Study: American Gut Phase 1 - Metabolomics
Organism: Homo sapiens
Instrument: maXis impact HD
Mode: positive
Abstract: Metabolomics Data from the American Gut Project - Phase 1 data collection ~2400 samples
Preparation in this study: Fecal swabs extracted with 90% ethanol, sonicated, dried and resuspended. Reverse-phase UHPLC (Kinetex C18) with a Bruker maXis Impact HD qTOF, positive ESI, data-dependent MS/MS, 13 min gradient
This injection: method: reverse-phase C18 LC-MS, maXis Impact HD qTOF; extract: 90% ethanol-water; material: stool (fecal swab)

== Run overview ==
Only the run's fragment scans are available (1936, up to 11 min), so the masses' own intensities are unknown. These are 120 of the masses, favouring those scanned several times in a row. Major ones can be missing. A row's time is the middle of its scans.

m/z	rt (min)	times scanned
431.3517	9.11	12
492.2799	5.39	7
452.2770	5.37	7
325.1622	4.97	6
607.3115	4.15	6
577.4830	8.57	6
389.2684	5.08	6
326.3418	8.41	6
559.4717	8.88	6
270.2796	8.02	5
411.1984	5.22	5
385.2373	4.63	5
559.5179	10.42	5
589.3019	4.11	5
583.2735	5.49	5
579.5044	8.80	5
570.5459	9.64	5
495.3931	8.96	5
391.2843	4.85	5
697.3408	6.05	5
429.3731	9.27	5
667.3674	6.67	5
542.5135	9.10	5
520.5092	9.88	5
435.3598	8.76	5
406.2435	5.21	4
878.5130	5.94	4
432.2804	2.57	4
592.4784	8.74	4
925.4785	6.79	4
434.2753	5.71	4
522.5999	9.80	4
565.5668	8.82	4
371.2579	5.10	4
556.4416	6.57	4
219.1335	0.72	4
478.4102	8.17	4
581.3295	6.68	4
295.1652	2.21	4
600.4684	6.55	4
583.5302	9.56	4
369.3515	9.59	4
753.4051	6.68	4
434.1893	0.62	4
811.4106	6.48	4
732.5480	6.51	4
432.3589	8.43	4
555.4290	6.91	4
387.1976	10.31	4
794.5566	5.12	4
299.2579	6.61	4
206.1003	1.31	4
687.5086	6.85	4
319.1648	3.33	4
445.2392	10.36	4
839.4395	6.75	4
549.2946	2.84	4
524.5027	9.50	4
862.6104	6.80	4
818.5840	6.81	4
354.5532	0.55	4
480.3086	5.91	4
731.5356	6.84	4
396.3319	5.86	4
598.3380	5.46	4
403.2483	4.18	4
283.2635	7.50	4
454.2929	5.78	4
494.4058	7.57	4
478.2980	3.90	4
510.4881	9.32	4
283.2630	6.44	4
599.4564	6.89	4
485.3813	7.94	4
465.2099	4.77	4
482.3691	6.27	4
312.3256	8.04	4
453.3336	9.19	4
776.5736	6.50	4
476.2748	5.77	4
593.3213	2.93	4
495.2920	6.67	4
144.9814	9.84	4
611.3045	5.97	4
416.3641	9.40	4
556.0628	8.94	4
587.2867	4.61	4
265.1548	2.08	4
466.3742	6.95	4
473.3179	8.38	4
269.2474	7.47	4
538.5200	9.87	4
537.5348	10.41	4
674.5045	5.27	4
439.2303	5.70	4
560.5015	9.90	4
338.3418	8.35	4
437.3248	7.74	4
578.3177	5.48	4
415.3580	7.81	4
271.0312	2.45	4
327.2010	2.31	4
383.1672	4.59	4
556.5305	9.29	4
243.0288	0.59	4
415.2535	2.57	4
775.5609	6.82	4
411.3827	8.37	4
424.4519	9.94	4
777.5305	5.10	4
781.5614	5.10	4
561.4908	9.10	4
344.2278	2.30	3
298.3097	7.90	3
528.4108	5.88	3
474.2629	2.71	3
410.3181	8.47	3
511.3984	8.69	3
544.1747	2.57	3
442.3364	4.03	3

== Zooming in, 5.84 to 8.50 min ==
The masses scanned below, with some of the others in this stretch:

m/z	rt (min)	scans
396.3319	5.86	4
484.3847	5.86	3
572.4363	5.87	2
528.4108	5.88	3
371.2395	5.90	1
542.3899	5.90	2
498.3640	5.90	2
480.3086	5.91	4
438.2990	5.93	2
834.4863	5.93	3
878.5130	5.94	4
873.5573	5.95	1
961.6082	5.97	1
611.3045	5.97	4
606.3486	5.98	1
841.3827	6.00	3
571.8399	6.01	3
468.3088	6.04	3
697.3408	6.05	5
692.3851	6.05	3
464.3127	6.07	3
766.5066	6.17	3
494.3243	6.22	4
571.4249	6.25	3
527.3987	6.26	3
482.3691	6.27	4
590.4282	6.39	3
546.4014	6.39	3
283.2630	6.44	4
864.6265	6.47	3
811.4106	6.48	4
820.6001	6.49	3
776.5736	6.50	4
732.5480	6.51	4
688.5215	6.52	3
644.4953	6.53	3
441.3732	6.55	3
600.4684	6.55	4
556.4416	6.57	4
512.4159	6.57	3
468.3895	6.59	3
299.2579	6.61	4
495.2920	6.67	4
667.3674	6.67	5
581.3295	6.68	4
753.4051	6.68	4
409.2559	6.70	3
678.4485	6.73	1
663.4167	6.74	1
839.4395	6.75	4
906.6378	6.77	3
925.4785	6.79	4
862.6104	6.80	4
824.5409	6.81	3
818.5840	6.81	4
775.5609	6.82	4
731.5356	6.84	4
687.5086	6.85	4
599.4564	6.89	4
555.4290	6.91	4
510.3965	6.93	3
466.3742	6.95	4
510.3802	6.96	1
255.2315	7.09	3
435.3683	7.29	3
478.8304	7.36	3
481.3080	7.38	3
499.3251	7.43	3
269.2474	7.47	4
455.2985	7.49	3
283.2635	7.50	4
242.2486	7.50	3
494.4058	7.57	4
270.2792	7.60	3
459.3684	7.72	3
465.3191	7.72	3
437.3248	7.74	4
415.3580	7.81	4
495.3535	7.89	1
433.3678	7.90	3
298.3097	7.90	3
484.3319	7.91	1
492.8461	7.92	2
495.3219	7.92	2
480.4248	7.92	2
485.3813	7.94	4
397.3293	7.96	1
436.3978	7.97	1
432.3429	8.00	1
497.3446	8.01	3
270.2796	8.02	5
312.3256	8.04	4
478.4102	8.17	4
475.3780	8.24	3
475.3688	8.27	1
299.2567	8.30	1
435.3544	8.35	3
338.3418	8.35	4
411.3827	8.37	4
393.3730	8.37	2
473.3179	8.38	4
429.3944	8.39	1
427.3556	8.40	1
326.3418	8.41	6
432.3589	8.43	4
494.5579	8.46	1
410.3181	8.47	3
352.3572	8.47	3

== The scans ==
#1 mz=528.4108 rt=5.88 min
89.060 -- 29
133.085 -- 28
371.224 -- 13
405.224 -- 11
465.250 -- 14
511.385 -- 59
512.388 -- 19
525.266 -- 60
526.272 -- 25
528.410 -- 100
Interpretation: Mass differences fit NH3 to 511.385. Likely formula C26H54O9 ([M+NH4]+, ion C26H58NO9+).

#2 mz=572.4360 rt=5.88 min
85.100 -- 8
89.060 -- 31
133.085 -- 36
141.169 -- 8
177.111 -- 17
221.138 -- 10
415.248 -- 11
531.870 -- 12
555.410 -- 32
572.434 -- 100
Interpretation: Mass differences fit NH3 to 555.410. Tentatively CCCCCCCCCCOCCOCCOCCOCCOCCOCCOCCOCCOCCO or a related isomer (C28H58O10, [M+NH4]+).
Chance of each structure for C28H58O10 [M+NH4]+:
  CCCCCCCCCCOCCOCCOCCOCCOCCOCCOCCOCCOCCO 0.38
  none of these 0.62

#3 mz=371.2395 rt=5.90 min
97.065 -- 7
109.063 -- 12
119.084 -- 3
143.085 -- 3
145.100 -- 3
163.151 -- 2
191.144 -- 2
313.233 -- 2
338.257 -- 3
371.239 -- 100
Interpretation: Small ions: 143.085 C11H11+, 97.065 C6H9O+.

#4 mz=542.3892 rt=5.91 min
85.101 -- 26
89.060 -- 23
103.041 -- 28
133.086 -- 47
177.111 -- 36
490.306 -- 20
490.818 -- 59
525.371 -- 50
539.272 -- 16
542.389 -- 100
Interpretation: Composition C26H56NO10+; not identified further. A better scan would help confirm this.

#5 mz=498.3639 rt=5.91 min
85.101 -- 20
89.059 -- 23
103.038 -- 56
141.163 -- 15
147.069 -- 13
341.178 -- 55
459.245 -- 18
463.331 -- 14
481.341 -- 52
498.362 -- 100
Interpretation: Composition C24H52NO9+; not identified further. A better scan would help confirm this.

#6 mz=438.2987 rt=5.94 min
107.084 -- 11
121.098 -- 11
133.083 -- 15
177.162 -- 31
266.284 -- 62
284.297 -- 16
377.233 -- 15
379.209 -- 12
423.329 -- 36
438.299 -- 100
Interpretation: Composition C21H45NO6P+; not identified further. A better scan would help confirm this.

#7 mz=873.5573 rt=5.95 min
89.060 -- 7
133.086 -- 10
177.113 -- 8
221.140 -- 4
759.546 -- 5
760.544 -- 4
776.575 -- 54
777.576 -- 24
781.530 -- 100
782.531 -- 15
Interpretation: Small ions: 89.060 C4H9O2+.

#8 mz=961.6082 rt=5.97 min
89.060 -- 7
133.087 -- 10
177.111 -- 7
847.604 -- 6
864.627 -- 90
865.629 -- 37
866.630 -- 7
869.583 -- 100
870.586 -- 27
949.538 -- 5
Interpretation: Small ions: 89.060 C4H9O2+.

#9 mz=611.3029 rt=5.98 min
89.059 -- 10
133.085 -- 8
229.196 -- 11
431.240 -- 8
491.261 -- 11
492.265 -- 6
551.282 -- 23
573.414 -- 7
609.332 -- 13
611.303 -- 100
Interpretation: Mass differences fit C2H4O2 to 551.282, C6H12O6 to 431.240. Ion formula probably C29H48NaO12+. A better scan would help confirm this.

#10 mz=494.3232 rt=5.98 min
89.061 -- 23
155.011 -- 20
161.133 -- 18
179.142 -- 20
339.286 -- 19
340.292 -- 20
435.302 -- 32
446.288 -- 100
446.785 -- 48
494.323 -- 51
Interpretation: Ion formula probably C24H49NO7P+. A better scan would help confirm this.

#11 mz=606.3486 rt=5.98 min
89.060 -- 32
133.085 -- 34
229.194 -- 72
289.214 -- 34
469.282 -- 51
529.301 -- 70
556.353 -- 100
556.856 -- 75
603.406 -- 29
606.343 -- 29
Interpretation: Ion formula probably C29H52NO12+. A better scan would help confirm this.

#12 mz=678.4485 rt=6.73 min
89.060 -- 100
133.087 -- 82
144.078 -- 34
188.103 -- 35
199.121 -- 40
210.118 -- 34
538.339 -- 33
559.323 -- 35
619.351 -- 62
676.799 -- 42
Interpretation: Small ions: 89.060 C4H9O2+.

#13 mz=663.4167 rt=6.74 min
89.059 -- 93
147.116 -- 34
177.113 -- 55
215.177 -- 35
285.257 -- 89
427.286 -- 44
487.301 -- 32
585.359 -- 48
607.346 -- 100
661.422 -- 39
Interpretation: Small ions: 147.116 C11H15+, 89.059 C4H9O2+.

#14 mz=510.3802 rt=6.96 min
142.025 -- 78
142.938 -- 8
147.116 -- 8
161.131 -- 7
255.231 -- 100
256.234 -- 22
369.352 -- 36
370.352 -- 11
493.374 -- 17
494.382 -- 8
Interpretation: Small ions: 147.116 C11H15+.

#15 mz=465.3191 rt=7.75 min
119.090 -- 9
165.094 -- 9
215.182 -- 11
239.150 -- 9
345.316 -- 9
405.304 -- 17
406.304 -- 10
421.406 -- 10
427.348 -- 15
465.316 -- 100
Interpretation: Ion formula probably C25H46NaO6+. A better scan would help confirm this.

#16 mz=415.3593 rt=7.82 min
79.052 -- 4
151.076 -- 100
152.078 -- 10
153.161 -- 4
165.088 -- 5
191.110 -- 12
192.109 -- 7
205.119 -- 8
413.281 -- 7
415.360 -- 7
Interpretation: Composition C28H47O2+; not identified further. A better scan would help confirm this.
Chance of each structure for C28H46O2 [M+H]+:
  CC(=CCCC1(C)CCc2cc(O)c(C)c(C)c2O1)CCCC(C)CCCC(C)C 0.08
  dehydro-gamma-tocopherol, Cc1c(O)cc2c(c1C)OC(C)(CCCC(C)CCCC(C)CCCC(C)C)C=C2 0.07
  CC(=CCCC(C)CCCC1(C)CCc2cc(O)c(C)c(C)c2O1)CCCC(C)C 0.07
  CC(C)=CCCC(C)CCCC(C)CCCC1(C)CCc2cc(O)c(C)c(C)c2O1 0.07
  CC(=CCCC(C)CCCC1(C)CCc2c(C)c(O)cc(C)c2O1)CCCC(C)C 0.05
  none of these 0.66

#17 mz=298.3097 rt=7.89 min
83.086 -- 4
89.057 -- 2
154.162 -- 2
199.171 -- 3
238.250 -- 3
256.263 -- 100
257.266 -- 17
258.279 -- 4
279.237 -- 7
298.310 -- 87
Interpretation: Mass differences fit C3H6 to 256.263. Likely formula C19H39NO ([M+H]+, ion C19H40NO+). A better scan would help confirm this.
Chance of each structure for C19H39NO [M+H]+:
  Hexadecanoic acid propylamide, CCCCCCCCCCCCCCCC(=O)NCCC 0.14
  Palmitoylisopropylamide, CCCCCCCCCCCCCCCC(=O)NC(C)C 0.05
  none of these 0.81

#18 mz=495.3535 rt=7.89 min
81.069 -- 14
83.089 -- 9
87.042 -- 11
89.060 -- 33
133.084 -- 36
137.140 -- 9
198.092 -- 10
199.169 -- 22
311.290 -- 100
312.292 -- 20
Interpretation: Ion formula probably C24H52N2O6P+. A better scan would help confirm this.

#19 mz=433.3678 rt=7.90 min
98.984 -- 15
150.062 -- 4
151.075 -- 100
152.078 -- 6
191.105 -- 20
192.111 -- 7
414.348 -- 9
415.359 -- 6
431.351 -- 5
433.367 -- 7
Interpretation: Ion formula probably C28H49O3+. Likely class: Prenol lipids.
Chance of each structure for C28H48O3 [M+H]+:
  13'-Hydroxy-gamma-tocopherol, Cc1c(O)cc2c(c1C)OC(C)(CCCC(C)CCCC(C)CCCC(C)CO)CC2 0.16
  CCCCCCCCCCCCCCC(C)OCC(C)CC(=O)c1ccc(CO)cc1 0.03
  none of these 0.81

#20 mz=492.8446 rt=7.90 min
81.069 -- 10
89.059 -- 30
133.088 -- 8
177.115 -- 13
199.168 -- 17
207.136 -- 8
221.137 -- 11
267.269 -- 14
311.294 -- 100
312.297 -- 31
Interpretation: Small ions: 89.059 C4H9O2+.

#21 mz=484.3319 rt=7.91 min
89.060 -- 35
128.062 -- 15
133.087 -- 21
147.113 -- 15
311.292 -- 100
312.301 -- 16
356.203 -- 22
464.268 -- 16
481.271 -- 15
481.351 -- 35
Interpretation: Small ions: 147.113 C6H15N2O2+, 89.060 C4H9O2+.

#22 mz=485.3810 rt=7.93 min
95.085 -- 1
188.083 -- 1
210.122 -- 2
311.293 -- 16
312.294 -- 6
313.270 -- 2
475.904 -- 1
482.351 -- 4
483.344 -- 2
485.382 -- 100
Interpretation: Ion formula probably C28H53O6+. A better scan would help confirm this.
Chance of each structure for C28H52O6 [M+H]+:
  C=C(C)C(=O)OCCOCCOCCOC(=O)CCCCCCCCCCCCCCCCC 0.15
  none of these 0.85

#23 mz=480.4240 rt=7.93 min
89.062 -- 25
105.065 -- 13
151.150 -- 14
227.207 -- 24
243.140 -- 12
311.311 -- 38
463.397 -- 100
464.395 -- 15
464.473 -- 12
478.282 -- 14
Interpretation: Mass differences fit NH3 to 463.397. Composition C26H58NO6+; not identified further. A better scan would help confirm this.

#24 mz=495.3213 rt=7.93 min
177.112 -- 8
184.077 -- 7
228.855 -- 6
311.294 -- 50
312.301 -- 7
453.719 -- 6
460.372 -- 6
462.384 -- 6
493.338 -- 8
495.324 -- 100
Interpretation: No confident match or formula.

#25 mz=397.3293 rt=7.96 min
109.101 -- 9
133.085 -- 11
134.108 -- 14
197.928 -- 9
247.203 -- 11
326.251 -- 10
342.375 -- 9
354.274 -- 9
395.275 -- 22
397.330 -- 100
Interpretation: Ion formula probably C22H46NaO4+. Another ion of the same compound would help confirm this.

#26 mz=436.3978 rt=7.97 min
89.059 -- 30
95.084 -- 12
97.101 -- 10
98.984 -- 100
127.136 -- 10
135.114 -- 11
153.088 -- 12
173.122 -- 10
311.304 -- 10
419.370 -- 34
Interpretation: Mass differences fit NH3 to 419.370. Ion formula probably C24H54NO5+. A better scan would help confirm this. Some main peaks are unassigned, so the spectrum may be mixed.

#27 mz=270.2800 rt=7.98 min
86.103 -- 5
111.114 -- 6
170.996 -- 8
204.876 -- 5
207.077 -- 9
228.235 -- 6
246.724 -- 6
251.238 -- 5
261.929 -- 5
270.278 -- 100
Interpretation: Ion formula probably C17H36NO+. A better scan would help confirm this.

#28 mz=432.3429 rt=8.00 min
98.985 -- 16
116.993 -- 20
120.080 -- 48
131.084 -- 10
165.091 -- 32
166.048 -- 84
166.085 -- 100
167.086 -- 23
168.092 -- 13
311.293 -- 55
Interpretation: Small ions: 120.080 C8H10N+.

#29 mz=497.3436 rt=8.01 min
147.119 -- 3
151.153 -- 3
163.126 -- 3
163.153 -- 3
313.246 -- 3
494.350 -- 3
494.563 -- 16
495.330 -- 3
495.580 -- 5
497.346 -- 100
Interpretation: Ion formula probably C28H49O7+. A better scan would help confirm this.

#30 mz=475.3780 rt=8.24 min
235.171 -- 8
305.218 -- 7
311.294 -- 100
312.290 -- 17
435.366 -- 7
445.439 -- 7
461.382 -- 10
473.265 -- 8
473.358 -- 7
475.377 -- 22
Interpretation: Ion formula probably C30H51O4+.
Chance of each structure for C30H50O4 [M+H]+:
  Bryodulcosigenin, CC(CCC(O)C(C)(C)O)C1CCC2(C)C3CC=C4C(CCC(O)C4(C)C)C3(C)C(=O)CC12C 0.13
  Sapelin a, CC(C)(O)C1OCC(C2CCC3(C)C4=CCC5C(C)(C)C(O)CCC5(C)C4CCC23C)CC1O 0.06
  Toonaciliatavarin D, CC1(C)OCC(C2CCC3(C)C4=CCC5C(C)(C)C(O)CCC5(C)C4CCC23C)CC(O)C1O 0.04
  none of these 0.77

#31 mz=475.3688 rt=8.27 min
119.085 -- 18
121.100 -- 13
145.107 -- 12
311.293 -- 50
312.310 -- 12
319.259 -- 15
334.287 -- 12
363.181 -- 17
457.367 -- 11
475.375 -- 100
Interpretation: Small ions: 145.107 C5H13N4O+, 119.085 C9H11+.

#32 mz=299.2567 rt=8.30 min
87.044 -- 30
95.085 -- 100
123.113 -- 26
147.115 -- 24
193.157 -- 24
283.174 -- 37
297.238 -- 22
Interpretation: Ion formula probably C18H35O3+. A better scan would help confirm this.

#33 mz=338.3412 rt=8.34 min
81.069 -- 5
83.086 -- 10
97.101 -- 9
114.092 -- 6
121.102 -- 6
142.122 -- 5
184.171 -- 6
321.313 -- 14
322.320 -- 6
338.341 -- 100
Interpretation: Composition C22H44NO+; not identified further. A better scan would help confirm this.

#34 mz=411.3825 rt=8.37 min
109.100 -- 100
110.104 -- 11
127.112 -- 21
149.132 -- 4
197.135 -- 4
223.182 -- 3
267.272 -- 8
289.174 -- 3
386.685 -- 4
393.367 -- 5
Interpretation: Composition C26H51O3+; not identified further. A better scan would help confirm this.
Chance of each structure for C26H50O3 [M+H]+:
  4-(oxolan-2-yl)butan-2-yl octadecanoate, CCCCCCCCCCCCCCCCCC(=O)OC(C)CCC1CCCO1 0.15
  6-(oxiran-2-yl)hexyl octadecanoate, CCCCCCCCCCCCCCCCCC(=O)OCCCCCCC1CO1 0.06
  octyl (Z,12R)-12-hydroxyoctadec-9-enoate, CCCCCCCCOC(=O)CCCCCCCC=CCC(O)CCCCCC 0.03
  none of these 0.76

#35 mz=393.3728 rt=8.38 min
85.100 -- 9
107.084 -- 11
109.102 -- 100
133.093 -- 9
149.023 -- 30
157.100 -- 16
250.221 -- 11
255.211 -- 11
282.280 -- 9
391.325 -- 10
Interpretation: Ion formula probably C26H49O2+.

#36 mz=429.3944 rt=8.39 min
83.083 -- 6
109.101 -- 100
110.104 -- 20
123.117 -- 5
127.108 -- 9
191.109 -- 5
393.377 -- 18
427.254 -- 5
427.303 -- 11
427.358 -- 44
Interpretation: Ion formula probably C26H53O4+.

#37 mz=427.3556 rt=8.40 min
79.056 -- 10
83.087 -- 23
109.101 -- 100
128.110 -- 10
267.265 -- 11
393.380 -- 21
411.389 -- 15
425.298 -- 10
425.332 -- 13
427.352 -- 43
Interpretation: Ion formula probably C29H47O2+.

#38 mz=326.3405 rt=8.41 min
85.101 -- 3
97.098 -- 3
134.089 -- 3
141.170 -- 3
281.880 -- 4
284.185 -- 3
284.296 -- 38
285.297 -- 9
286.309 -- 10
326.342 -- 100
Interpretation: Ion formula probably C21H44NO+.

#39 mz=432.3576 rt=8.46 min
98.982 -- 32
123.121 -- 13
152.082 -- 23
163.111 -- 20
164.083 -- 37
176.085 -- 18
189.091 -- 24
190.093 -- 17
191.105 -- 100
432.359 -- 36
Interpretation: No confident match or formula.

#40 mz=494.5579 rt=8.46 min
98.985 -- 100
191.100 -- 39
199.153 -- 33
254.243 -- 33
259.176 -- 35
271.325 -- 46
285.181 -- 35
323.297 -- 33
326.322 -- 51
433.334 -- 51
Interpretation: Unknown.

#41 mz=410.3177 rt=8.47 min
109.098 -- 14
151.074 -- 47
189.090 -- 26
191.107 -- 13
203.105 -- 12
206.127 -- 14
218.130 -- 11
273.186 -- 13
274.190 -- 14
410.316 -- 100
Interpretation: No annotation.

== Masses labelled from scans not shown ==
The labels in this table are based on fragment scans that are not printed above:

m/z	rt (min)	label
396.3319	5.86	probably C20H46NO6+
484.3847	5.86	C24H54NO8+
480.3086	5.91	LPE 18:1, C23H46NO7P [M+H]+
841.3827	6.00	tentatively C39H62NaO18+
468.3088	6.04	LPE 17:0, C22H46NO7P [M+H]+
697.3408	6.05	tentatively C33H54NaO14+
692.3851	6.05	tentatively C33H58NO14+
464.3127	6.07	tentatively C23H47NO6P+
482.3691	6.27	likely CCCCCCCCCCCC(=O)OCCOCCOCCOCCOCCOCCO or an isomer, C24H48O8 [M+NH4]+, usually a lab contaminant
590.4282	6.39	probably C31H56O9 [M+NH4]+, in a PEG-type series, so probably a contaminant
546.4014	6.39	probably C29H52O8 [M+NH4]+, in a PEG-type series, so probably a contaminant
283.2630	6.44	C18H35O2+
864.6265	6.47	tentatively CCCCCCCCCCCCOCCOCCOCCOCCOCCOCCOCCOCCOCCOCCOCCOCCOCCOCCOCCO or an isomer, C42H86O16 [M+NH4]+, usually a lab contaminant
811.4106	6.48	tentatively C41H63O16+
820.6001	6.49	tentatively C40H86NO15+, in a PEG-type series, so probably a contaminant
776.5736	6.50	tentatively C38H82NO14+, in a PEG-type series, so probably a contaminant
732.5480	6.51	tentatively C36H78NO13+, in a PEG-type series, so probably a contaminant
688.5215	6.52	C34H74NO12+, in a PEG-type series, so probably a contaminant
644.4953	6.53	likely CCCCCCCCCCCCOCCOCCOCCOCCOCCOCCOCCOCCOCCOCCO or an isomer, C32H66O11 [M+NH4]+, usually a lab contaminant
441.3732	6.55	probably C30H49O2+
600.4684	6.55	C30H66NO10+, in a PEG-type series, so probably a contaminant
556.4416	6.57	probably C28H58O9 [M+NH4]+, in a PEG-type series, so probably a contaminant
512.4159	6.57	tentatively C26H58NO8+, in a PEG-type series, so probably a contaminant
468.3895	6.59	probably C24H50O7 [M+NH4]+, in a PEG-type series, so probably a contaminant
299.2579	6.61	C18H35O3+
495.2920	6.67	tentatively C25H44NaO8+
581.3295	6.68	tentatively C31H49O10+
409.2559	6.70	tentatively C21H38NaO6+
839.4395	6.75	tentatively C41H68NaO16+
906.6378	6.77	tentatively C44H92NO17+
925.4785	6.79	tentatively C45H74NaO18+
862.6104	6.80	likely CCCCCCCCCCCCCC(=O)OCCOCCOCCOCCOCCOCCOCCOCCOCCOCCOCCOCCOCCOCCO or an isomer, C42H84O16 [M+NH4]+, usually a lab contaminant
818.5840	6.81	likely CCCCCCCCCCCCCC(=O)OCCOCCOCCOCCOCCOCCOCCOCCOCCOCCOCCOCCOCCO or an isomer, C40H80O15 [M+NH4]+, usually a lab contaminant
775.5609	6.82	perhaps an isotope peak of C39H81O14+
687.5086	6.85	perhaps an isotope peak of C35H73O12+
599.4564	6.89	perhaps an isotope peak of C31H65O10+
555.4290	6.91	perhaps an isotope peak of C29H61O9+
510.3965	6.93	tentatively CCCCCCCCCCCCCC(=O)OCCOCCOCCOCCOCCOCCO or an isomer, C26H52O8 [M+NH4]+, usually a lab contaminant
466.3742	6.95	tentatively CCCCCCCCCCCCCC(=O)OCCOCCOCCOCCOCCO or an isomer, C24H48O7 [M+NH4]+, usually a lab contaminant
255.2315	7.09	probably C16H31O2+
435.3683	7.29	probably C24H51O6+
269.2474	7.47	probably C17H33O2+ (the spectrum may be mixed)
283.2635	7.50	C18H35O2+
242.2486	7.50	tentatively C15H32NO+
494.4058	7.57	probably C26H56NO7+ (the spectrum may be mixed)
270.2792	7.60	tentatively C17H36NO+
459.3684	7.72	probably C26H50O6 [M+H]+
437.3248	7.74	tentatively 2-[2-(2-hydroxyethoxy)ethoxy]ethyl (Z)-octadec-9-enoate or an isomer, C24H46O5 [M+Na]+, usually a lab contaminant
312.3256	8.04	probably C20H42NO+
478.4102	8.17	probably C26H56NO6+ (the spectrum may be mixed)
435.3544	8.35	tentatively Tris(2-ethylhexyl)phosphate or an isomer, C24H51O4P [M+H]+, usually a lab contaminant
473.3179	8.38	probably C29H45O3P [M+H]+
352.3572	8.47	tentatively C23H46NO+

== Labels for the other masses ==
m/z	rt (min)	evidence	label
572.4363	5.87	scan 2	tentatively CCCCCCCCCCOCCOCCOCCOCCOCCOCCOCCOCCOCCO or an isomer, C28H58O10 [M+NH4]+, usually a lab contaminant
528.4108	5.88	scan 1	probably C26H54O9 [M+NH4]+
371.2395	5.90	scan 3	unknown
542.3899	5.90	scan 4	probably C26H56NO10+
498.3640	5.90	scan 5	probably C24H52NO9+
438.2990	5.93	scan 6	probably C21H45NO6P+
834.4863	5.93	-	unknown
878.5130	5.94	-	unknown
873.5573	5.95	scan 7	unknown
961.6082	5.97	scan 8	unknown
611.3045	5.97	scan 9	tentatively C29H48NaO12+
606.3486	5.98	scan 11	tentatively C29H52NO12+
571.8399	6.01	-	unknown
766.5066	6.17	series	probably a PEG-type polymer or detergent, one of a series 44.026 Da apart in neutral mass
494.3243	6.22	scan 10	tentatively C24H49NO7P+
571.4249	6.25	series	probably a PEG-type polymer or detergent, one of a series 44.026 Da apart in neutral mass
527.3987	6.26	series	probably a PEG-type polymer or detergent, one of a series 44.026 Da apart in neutral mass
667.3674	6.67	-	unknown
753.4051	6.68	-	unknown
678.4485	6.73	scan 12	unknown
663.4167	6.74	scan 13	unknown
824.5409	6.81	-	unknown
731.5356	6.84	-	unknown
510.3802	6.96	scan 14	unknown
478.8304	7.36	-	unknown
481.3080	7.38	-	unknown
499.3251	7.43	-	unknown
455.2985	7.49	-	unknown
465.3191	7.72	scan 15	tentatively C25H46NaO6+
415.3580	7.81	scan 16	probably C28H47O2+
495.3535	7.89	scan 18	tentatively C24H52N2O6P+
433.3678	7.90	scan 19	tentatively C28H49O3+
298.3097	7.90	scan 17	probably C19H39NO [M+H]+
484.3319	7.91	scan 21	unknown
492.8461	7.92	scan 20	unknown
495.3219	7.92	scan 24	unknown
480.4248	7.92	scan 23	probably C26H58NO6+
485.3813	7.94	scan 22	tentatively C28H53O6+
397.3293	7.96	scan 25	tentatively C22H46NaO4+
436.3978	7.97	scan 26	tentatively C24H54NO5+ (the spectrum may be mixed)
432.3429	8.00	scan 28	unknown
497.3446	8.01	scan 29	tentatively C28H49O7+
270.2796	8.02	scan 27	tentatively C17H36NO+
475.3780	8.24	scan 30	tentatively C30H51O4+
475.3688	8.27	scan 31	unknown
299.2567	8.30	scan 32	tentatively C18H35O3+
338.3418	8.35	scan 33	probably C22H44NO+
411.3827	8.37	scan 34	probably C26H51O3+
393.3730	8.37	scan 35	tentatively C26H49O2+
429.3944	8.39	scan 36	tentatively C26H53O4+
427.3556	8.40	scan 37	tentatively C29H47O2+
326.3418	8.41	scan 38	tentatively C21H44NO+
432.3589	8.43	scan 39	unknown
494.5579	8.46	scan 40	unknown
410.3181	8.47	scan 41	unknown